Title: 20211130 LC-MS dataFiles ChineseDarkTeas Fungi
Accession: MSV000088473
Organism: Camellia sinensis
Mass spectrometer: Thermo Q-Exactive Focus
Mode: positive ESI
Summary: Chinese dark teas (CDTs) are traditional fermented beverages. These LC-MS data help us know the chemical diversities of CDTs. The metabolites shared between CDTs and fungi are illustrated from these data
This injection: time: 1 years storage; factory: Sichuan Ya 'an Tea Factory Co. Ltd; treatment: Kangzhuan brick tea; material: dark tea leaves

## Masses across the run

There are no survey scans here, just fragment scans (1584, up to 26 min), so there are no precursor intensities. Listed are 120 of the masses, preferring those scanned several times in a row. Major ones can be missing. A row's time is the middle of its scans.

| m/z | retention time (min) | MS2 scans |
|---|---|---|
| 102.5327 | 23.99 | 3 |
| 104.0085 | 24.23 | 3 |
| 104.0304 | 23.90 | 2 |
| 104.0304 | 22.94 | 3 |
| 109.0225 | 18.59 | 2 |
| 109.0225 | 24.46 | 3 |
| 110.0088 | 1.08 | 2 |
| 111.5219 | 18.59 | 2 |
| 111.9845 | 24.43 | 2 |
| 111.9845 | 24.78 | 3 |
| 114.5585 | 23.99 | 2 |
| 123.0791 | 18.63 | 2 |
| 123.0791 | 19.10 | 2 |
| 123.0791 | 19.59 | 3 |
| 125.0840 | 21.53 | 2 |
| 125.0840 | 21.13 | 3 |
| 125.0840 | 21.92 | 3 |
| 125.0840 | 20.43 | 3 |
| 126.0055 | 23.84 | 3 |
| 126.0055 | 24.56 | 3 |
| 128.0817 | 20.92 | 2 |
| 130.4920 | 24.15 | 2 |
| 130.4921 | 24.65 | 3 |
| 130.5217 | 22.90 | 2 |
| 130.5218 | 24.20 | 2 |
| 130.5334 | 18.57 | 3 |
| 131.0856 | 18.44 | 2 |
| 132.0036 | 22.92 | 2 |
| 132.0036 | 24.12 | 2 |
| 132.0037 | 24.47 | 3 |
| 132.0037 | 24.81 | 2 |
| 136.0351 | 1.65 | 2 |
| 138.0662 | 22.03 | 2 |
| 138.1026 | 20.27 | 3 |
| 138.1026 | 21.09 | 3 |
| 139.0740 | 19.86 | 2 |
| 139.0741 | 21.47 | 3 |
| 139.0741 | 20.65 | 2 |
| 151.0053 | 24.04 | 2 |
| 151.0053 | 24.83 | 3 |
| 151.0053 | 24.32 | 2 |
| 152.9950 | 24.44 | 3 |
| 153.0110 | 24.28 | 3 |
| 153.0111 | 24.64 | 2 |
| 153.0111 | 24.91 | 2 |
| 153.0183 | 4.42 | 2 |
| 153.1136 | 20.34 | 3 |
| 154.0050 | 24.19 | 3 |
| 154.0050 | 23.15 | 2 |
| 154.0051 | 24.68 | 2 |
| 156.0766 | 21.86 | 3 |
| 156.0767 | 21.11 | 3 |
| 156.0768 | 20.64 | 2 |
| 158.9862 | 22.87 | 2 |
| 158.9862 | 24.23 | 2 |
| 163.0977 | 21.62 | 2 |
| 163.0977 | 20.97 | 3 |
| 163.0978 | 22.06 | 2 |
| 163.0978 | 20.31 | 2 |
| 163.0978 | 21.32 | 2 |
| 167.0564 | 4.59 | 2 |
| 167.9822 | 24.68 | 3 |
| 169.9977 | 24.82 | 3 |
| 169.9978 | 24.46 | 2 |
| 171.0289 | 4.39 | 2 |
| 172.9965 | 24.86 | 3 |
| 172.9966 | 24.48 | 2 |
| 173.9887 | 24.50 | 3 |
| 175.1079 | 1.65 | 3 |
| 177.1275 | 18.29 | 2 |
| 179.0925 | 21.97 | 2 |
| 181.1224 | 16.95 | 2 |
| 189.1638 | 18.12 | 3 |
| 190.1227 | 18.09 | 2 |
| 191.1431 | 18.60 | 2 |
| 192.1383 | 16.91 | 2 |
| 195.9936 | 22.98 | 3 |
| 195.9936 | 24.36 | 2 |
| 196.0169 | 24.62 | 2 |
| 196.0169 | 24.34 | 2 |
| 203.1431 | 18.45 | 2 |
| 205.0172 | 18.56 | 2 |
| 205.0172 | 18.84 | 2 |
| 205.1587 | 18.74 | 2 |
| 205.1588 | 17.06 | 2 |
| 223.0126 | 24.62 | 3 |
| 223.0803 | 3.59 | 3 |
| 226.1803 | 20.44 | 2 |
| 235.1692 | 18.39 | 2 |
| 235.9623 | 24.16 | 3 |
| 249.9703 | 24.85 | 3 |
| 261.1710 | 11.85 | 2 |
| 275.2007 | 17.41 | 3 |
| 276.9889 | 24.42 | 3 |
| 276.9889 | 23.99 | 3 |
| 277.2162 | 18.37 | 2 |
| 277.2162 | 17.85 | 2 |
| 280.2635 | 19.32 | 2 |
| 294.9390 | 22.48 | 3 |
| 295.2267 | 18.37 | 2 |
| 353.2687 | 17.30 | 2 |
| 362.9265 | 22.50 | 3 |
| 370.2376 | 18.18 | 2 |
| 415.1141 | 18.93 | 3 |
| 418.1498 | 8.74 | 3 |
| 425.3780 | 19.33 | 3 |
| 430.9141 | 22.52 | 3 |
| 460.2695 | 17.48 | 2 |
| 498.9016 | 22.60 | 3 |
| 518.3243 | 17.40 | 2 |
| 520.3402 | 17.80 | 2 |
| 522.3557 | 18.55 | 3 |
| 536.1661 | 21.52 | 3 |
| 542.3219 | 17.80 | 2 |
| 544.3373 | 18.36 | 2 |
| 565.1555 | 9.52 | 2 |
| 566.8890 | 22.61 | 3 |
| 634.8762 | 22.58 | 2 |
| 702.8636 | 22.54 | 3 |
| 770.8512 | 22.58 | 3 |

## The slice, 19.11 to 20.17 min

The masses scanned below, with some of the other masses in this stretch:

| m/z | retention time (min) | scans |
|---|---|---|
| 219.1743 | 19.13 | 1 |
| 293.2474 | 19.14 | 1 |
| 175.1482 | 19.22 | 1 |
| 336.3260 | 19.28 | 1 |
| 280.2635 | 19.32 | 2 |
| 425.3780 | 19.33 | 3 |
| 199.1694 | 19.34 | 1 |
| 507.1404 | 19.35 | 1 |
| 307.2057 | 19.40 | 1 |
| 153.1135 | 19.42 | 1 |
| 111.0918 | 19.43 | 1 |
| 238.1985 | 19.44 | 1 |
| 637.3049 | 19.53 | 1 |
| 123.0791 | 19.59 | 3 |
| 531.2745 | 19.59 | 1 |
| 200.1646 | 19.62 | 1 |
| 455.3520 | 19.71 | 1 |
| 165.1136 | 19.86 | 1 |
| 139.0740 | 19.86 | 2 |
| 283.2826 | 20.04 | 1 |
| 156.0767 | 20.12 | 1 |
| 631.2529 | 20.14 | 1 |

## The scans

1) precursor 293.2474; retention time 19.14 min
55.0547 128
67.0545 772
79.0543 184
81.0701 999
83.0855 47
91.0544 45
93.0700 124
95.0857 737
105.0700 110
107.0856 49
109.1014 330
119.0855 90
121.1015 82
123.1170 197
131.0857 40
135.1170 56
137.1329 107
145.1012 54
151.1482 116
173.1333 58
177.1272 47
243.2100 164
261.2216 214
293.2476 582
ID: Tentatively the lipid FA 18:3 methyl ester (C19H32O2, [M+H]+). (p = 0.53).
Peaks:
293.2476 precursor
261.2216 C18H29O+
177.1272 C12H17O+
151.1482 C11H19+
145.1012 C11H13+
137.1329 C10H17+
135.1170 C10H15+
131.0857 C10H11+
123.1170 C9H15+
121.1015 C9H13+
119.0855 C9H11+
109.1014 C8H13+
107.0856 C8H11+
105.0700 C8H9+
95.0857 C7H11+
93.0700 C7H9+
91.0544 C7H7+
83.0855 C6H11+
81.0701 C6H9+
79.0543 C6H7+
67.0545 C5H7+
55.0547 C4H7+

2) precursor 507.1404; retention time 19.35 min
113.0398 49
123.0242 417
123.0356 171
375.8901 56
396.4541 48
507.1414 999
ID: Ion C32H21F2O4+, likely [M+H]+ of C32H20F2O4; structure open. (p = 0.79).
Structure candidates for C32H20F2O4 [M+H]+, most likely first:
O=C(c1ccc(F)cc1)c1ccc(Oc2ccc(Oc3ccc(C(=O)c4ccc(F)cc4)cc3)cc2)cc1 0.17
O=C(c1ccc(F)cc1)c1ccc(Oc2cccc(Oc3ccc(C(=O)c4ccc(F)cc4)cc3)c2)cc1 (in silico) 0.10
not listed 0.73
Peaks:
507.1414 precursor
123.0242 C7H4FO+
113.0398 C6H6FO+

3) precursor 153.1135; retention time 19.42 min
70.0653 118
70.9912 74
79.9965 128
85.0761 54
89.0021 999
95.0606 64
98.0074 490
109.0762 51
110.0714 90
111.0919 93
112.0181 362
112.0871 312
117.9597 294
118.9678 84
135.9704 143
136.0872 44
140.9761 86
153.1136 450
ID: The ion is C7H13N4+. Much of the strong signal is not assigned to this ion.

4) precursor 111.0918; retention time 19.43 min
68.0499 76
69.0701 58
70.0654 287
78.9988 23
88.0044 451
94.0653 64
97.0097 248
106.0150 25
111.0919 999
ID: Ion formula probably C6H11N2+.

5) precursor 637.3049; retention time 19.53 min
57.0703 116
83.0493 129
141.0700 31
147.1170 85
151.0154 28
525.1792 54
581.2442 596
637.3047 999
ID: Ion formula probably C33H51O8P2+. This ion alone may not settle the call. (p = 0.71).
Peaks:
637.3047 precursor
581.2442 C29H43O8P2+
151.0154 C4H8O4P+
147.1170 C11H15+
141.0700 C11H9+
83.0493 C5H7O+
57.0703 C4H9+

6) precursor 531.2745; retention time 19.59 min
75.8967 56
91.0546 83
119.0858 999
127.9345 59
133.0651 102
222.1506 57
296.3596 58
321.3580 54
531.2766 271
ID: Ion formula probably C33H39O6+. This ion alone may not settle the call. (p = 0.85).
Peaks:
531.2766 precursor
133.0651 C9H9O+
119.0858 C9H11+
91.0546 C7H7+

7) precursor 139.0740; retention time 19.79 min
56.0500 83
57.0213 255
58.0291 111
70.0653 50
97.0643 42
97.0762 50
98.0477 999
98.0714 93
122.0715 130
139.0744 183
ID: Fragments with one fitting formula: 122.0715 C6H8N3+, 98.0714 C4H8N3+, 97.0762 C5H9N2+.

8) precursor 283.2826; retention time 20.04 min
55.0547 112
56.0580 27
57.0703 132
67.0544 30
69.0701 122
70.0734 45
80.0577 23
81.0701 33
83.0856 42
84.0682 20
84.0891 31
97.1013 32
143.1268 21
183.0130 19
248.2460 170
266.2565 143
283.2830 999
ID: Neutral losses: NH3 to 266.2565, H2O + NH3 to 248.2460. Fragments with one fitting formula: 83.0856 C6H11+, 81.0701 C6H9+, 69.0701 C5H9+, 67.0544 C5H7+, 57.0703 C4H9+, 55.0547 C4H7+.

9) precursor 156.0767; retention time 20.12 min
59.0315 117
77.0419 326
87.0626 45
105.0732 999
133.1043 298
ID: Ion formula probably C6H10N3O2+. Much of the strong signal is not assigned to this ion.

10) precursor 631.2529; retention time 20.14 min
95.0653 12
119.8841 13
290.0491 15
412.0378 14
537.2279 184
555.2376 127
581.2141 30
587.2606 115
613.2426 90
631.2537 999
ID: Neutral losses: H2O to 613.2426.

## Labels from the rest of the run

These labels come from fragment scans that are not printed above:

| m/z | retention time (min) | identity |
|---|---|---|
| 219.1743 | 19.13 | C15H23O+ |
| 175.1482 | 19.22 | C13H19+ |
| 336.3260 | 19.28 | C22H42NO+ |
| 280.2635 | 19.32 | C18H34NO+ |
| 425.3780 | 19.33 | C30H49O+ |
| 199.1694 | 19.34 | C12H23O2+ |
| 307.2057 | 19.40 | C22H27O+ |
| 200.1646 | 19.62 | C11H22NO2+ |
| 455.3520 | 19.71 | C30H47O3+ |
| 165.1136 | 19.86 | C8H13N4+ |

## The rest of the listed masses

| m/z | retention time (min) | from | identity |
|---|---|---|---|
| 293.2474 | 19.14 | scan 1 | tentatively FA 18:3 methyl ester, C19H32O2 [M+H]+ |
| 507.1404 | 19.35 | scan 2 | probably C32H20F2O4 [M+H]+ |
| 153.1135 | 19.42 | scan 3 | probably C7H13N4+ (the spectrum may be mixed) |
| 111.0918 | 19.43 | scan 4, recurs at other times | tentatively C6H11N2+ (perhaps background, or a peak's tail) |
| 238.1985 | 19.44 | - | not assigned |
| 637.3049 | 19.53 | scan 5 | tentatively C33H51O8P2+ |
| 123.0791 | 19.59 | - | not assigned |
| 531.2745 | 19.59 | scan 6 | tentatively C33H39O6+ |
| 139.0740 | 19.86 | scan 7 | not assigned |
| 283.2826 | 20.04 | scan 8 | not assigned |
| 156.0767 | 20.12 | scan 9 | tentatively C6H10N3O2+ (the spectrum may be mixed) |
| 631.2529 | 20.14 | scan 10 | not assigned |